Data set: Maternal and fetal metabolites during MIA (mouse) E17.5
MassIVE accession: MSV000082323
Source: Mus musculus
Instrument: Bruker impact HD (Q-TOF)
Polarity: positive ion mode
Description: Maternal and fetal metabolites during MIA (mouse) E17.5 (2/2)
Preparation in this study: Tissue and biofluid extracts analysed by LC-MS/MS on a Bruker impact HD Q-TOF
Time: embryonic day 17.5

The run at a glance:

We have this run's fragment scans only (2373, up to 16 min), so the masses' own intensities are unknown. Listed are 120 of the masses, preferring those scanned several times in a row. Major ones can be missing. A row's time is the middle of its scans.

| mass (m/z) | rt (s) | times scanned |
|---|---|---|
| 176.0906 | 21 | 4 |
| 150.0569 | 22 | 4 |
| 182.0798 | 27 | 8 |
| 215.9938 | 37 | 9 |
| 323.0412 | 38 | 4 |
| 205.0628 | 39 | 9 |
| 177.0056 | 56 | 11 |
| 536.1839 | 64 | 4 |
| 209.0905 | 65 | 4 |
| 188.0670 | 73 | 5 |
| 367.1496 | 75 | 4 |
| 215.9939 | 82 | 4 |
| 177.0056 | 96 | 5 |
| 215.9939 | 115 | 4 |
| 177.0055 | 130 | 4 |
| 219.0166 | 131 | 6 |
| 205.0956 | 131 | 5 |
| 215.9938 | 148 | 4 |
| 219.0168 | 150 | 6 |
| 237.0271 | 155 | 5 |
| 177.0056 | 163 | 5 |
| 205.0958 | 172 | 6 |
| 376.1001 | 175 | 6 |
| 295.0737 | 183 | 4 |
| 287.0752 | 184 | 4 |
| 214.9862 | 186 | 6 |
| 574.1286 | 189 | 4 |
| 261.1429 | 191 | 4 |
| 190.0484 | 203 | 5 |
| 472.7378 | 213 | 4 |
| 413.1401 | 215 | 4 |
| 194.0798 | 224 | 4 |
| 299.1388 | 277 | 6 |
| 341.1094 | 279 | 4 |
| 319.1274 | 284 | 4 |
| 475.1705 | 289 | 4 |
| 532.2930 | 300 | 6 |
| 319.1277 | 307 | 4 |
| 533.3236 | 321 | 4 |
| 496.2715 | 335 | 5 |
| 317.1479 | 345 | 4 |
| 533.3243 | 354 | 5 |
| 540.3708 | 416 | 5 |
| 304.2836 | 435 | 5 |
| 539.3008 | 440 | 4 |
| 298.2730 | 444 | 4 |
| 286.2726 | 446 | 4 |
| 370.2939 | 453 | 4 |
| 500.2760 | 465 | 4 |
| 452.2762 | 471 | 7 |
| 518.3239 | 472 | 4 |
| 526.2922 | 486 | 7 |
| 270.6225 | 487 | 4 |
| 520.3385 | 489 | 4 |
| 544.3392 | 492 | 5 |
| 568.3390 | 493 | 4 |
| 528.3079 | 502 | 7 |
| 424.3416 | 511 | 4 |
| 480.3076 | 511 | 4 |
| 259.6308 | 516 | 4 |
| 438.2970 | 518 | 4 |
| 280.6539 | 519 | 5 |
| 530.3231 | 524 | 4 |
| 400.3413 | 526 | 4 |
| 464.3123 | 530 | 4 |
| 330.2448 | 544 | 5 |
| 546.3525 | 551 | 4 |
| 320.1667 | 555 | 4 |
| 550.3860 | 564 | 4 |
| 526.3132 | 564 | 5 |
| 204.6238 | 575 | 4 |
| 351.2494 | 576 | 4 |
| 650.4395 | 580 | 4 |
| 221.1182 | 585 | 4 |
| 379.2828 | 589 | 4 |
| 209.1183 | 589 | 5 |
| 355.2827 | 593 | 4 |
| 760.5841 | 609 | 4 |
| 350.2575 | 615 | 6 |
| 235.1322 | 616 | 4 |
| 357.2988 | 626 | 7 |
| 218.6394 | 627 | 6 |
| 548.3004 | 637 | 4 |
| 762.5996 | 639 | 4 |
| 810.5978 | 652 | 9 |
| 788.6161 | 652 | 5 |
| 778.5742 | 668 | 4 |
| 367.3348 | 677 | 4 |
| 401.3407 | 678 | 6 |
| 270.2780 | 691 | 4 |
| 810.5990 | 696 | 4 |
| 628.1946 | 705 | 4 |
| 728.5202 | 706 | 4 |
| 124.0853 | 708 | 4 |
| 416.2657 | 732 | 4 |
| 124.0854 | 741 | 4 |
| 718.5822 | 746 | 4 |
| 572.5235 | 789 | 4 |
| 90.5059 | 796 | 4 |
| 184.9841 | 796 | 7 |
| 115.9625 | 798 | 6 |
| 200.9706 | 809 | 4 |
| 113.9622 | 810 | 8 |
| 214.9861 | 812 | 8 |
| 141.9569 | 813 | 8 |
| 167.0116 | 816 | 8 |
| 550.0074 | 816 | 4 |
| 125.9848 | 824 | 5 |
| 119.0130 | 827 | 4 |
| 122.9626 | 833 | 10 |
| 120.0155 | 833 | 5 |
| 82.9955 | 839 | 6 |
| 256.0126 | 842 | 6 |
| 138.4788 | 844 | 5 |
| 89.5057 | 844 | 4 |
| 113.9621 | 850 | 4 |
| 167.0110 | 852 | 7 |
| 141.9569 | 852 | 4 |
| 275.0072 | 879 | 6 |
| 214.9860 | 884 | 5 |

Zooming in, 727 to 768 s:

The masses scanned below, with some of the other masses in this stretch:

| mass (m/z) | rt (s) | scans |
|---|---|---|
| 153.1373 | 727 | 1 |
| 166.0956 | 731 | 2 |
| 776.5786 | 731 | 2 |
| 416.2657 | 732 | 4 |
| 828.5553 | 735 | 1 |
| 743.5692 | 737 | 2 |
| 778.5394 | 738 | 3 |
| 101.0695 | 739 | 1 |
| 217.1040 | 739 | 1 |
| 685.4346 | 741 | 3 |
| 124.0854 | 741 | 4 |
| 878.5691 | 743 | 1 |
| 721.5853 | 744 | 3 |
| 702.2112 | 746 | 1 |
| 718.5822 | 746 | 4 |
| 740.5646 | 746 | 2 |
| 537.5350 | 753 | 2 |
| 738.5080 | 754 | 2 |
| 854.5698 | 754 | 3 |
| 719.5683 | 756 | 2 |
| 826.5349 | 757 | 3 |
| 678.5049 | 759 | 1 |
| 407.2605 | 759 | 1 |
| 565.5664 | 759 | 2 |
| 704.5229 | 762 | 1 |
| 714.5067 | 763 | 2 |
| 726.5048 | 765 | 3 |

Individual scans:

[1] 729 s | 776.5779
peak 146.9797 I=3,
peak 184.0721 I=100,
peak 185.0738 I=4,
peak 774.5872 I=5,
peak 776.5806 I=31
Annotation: Ion formula probably C42H83NO9P+. (p = 0.62).
Peak assignments: m/z 184.0721 C5H15NO4P+ | m/z 776.5806 C42H83NO9P+ (precursor)

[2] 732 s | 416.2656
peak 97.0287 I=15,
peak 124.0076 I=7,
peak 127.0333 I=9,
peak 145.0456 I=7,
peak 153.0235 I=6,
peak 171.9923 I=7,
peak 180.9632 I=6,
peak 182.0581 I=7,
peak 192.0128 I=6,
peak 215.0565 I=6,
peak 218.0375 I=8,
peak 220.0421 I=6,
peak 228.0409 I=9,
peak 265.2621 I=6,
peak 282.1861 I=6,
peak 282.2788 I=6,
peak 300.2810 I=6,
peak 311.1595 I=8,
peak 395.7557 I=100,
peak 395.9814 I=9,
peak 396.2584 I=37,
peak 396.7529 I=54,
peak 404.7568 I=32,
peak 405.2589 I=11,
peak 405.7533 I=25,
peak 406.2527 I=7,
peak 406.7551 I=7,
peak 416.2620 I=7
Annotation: Neutral losses: HF to 396.2584. Small ions: 97.0287 C5H5O2+.

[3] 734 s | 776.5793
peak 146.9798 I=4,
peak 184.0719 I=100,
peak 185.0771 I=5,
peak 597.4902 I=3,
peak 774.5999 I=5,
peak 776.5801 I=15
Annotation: Ion formula probably C42H83NO9P+. (p = 0.62).
Peak assignments: m/z 184.0719 C5H15NO4P+ | m/z 776.5801 C42H83NO9P+ (precursor)

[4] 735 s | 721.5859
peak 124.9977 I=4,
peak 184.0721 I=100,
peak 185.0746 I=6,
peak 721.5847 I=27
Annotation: Ion C39H82N2O7P+, likely [M+H]+ of C39H81N2O7P; structure open. A better scan would help confirm this. (p = 0.77).
Peak assignments: m/z 184.0721 C5H15NO4P+ | m/z 721.5847 C39H82N2O7P+ (precursor)

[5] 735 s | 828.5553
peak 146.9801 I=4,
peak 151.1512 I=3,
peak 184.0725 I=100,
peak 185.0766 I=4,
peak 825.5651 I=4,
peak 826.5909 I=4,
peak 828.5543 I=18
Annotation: Ion C48H79NO8P+, likely [M+H]+ of C48H78NO8P; structure open. (p = 0.86). Likely class: Glycerophospholipids.
Peak assignments: m/z 184.0725 C5H15NO4P+ | m/z 828.5543 C48H79NO8P+ (precursor)

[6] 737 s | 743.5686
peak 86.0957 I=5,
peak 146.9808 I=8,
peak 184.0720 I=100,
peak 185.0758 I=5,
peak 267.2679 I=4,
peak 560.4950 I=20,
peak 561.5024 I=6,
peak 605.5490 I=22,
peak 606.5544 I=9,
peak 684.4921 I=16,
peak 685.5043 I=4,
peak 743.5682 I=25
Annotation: The ion is C39H81N2NaO7P+. (p = 0.95).
Peak assignments: m/z 86.0957 C5H12N+ | m/z 146.9808 C2H5NaO4P+ | m/z 267.2679 C18H35O+ | m/z 684.4921 C36H72NNaO7P+ (C3H9N lost) | m/z 743.5682 C39H81N2NaO7P+ (precursor)

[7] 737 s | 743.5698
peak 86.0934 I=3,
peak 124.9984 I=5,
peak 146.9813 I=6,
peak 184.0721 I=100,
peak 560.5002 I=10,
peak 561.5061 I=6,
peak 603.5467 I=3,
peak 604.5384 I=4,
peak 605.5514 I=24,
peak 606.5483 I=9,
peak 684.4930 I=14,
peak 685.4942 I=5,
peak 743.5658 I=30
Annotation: Tentatively the lipid SM 36:3;O3 (C41H79N2O7P, [M+H]+). (p = 0.57).
Peak assignments: m/z 124.9984 C2H6O4P+ | m/z 184.0721 C5H15NO4P+ | m/z 560.5002 C36H66NO3+ (C5H14NO4P lost) | m/z 684.4930 C38H71NO7P+ (C3H9N lost) | m/z 743.5658 C41H80N2O7P+ (precursor)

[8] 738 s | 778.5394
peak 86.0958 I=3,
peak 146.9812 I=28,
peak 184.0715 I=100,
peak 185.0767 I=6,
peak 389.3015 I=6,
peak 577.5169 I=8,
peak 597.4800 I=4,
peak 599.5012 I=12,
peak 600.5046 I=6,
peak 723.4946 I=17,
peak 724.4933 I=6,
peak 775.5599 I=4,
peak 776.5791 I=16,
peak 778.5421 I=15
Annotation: Ion C44H77NO8P+, likely [M+H]+ of C44H76NO8P; structure open. (p = 0.90).
Peak assignments: m/z 184.0715 C5H15NO4P+ | m/z 389.3015 C25H41O3+ | m/z 723.4946 C41H72O8P+ (C3H5N lost)

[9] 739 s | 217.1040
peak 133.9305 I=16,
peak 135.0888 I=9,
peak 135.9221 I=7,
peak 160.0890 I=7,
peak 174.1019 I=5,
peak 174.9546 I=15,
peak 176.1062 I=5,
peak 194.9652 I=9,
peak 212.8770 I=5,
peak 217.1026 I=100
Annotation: Likely inorganic or metal-containing ion. A better scan would help confirm this. (p = 0.78)

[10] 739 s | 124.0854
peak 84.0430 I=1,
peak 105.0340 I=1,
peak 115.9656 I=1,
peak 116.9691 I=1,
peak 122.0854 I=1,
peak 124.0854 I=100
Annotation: Ion formula probably C6H10N3+. A better scan would help confirm this.

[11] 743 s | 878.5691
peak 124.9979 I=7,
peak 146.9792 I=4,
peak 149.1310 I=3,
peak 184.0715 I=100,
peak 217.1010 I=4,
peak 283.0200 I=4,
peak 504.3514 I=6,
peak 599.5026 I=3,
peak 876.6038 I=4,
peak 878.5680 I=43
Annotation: Ion formula probably C52H81NO8P+. (p = 0.56).
Peak assignments: m/z 124.9979 C2H6O4P+ | m/z 184.0715 C5H15NO4P+ | m/z 217.1010 C17H13+ | m/z 878.5680 C52H81NO8P+ (precursor)

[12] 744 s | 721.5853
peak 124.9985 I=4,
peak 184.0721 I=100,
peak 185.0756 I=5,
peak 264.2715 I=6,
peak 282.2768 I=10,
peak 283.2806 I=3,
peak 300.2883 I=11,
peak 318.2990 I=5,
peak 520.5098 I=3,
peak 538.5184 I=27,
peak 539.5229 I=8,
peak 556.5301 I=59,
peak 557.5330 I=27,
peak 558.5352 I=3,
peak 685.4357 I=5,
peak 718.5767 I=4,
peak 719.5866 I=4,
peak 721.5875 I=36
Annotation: Likely the lipid SM 34:0;O3 (C39H81N2O7P, [M+H]+). (p = 0.84).
Peak assignments: m/z 184.0721 C5H15NO4P+ | m/z 282.2768 C18H36NO+ | m/z 300.2883 C18H38NO2+ | m/z 318.2990 C18H40NO3+ | m/z 721.5875 C39H82N2O7P+ (precursor)

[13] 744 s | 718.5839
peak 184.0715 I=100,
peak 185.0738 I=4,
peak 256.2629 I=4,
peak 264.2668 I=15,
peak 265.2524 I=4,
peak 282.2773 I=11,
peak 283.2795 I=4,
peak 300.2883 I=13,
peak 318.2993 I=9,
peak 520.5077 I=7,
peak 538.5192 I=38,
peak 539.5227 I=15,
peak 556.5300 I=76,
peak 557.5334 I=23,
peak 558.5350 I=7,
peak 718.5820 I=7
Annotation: Neutral losses: C6H10O5 to 556.5300, C6H12O6 to 538.5192.

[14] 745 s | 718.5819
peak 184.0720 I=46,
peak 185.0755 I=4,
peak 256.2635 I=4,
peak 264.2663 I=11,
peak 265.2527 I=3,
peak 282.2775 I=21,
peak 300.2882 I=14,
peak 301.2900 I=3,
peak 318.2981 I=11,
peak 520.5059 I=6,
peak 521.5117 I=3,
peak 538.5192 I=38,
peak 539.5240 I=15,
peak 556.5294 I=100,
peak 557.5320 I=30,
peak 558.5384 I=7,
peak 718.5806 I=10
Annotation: Neutral losses: C6H10O5 to 556.5294, C6H12O6 to 538.5192. Formula candidates: C39H81N3O6P+, score 0.09.

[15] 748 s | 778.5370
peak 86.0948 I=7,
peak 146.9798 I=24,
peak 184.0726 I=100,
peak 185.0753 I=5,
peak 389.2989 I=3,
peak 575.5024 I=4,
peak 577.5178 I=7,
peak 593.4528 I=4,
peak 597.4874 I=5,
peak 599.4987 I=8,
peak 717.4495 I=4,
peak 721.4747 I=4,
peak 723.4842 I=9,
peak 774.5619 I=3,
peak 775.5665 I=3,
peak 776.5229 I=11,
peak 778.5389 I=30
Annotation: Ion C44H77NO8P+, likely [M+H]+ of C44H76NO8P; structure open. (p = 0.90).
Peak assignments: m/z 86.0948 C5H12N+ | m/z 184.0726 C5H15NO4P+ | m/z 599.4987 C39H67O4+ (C5H10NO4P lost) | m/z 778.5389 C44H77NO8P+ (precursor)

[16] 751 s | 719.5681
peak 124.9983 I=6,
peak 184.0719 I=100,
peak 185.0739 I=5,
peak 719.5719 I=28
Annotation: Ion C39H80N2O7P+, likely [M+H]+ of C39H79N2O7P; structure open. (p = 0.91).
Peak assignments: m/z 184.0719 C5H15NO4P+ | m/z 719.5719 C39H80N2O7P+ (precursor)

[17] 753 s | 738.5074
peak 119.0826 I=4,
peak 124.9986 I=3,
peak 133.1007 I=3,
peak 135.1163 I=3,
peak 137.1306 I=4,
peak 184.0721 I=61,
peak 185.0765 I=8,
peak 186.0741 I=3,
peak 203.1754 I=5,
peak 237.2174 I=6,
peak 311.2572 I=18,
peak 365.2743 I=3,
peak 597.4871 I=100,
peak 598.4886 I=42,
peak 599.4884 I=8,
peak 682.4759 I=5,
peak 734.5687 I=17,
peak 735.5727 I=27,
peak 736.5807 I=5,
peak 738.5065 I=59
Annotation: The ion is C41H73NO8P+. (p = 0.99).
Peak assignments: m/z 184.0721 C5H15NO4P+ | m/z 311.2572 C19H35O3+ | m/z 597.4871 C39H65O4+ (C2H8NO4P lost) | m/z 682.4759 C38H69NO7P+ (C3H4O lost) | m/z 738.5065 C41H73NO8P+ (precursor)

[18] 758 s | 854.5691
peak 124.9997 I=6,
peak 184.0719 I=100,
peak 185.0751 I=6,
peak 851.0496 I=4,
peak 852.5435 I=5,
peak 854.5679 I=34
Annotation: Ion C50H81NO8P+, likely [M+H]+ of C50H80NO8P; structure open. (p = 0.92). Likely class: Glycerophospholipids.
Peak assignments: m/z 124.9997 C2H6O4P+ | m/z 184.0719 C5H15NO4P+ | m/z 854.5679 C50H81NO8P+ (precursor)

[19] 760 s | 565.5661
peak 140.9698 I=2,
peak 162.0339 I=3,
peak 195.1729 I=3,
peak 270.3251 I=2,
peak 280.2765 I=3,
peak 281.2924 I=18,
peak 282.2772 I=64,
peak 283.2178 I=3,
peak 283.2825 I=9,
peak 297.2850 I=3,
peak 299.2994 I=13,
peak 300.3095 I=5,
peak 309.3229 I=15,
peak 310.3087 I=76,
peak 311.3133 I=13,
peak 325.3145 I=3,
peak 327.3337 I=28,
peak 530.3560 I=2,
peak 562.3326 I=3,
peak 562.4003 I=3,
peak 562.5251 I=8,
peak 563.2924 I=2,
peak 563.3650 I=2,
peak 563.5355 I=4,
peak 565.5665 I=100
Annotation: [M+H]+ of C36H72N2O2; a weak lead is N-[2-(hexadecanoylamino)ethyl]octadecanamide, CCCCCCCCCCCCCCCCCC(=O)NCCNC(=O)CCCCCCCCCCCCCCC or something close to it. (p = 0.52).
Possible structures for C36H72N2O2 [M+H]+ (probability): N-[2-(hexadecanoylamino)ethyl]octadecanamide, CCCCCCCCCCCCCCCCCC(=O)NCCNC(=O)CCCCCCCCCCCCCCC, p=42% | none of these, p=58%
Peak assignments: m/z 281.2924 C18H37N2+ | m/z 282.2772 C18H36NO+ | m/z 309.3229 C20H41N2+ | m/z 310.3087 C20H40NO+ | m/z 327.3337 C20H43N2O+ | m/z 565.5665 C36H73N2O2+ (precursor)

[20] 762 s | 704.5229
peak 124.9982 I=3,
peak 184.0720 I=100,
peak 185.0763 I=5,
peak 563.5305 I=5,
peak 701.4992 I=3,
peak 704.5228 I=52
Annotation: Level 3: PC 30:1 | C38H74NO8P | [M+H]+.
Peak assignments: m/z 184.0720 C5H15NO4P+ | m/z 704.5228 C38H75NO8P+ (precursor)

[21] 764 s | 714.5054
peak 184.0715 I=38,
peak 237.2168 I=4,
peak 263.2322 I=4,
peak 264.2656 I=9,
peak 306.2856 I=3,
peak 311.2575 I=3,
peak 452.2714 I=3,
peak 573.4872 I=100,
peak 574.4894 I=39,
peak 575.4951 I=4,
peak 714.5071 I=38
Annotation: The ion is C39H73NO8P+. (p = 1.00).
Peak assignments: m/z 184.0715 C5H15NO4P+ | m/z 264.2656 C18H34N+ | m/z 573.4872 C37H65O4+ (C2H8NO4P lost) | m/z 714.5071 C39H73NO8P+ (precursor)

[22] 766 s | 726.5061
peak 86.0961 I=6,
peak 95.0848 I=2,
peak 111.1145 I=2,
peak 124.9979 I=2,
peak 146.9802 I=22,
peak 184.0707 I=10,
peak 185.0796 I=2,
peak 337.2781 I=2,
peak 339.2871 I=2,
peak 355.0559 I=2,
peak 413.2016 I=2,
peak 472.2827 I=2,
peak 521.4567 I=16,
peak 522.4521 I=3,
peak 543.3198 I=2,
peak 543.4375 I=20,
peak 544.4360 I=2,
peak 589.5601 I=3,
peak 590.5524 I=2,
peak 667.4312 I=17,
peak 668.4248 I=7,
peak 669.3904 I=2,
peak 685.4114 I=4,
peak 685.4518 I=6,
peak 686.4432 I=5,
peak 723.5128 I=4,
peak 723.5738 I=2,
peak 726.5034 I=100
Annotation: Appears at about the same time as scan 20, and the two masses fit one molecule, C38H74NO8P, as [M+H]+ there and [M+Na]+ here. So this ion is probably C38H74NNaO8P+.
Peak assignments: m/z 86.0961 C5H12N+ | m/z 95.0848 C7H11+ | m/z 146.9802 C2H5NaO4P+ | m/z 185.0796 C9H13O4+ | m/z 339.2871 C21H39O3+ | m/z 413.2016 C19H35NaO6P+ | m/z 521.4567 C36H59NO+• | m/z 668.4248 C34H64NNaO8P+ (C4H10 lost) | m/z 726.5034 C38H74NNaO8P+ (precursor)

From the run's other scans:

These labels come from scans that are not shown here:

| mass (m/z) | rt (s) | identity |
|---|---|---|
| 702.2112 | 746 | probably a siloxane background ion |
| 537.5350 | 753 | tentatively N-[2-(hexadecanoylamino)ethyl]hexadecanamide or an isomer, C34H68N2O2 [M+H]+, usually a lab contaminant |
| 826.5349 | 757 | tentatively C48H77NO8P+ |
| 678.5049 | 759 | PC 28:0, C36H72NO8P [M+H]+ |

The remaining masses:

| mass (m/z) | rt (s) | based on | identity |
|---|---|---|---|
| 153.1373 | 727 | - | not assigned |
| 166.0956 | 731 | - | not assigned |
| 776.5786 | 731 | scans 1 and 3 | tentatively C42H83NO9P+ |
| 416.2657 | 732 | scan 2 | not assigned |
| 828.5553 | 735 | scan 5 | probably C48H78NO8P [M+H]+ |
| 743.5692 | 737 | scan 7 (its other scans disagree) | tentatively SM 36:3;O3, C41H79N2O7P [M+H]+ |
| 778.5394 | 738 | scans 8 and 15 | probably C44H76NO8P [M+H]+ |
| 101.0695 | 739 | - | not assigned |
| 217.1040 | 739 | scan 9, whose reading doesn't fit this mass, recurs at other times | not assigned (perhaps background, or a peak's tail) |
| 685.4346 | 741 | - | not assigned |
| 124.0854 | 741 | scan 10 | tentatively C6H10N3+ |
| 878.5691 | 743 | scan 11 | tentatively C52H81NO8P+ |
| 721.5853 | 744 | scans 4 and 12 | likely SM 34:0;O3, C39H81N2O7P [M+H]+ |
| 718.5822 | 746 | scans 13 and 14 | not assigned |
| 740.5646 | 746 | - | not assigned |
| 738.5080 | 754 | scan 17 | C41H73NO8P+ |
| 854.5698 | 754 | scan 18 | probably C50H80NO8P [M+H]+ |
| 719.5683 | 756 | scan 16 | probably C39H79N2O7P [M+H]+ |
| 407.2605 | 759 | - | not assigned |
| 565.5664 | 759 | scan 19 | tentatively N-[2-(hexadecanoylamino)ethyl]octadecanamide or an isomer, C36H72N2O2 [M+H]+, usually a lab contaminant |
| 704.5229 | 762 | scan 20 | PC 30:1, C38H74NO8P [M+H]+ |
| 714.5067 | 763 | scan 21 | C39H73NO8P+ |
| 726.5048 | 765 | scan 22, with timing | probably [M+Na]+ of the molecule that gives 704.5229 (PC 30:1) |

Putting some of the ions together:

- At 762 s, 2 masses probably come from one molecule, PC 30:1 (C38H74NO8P): 704.5229 [M+H]+ and 726.5048 [M+Na]+.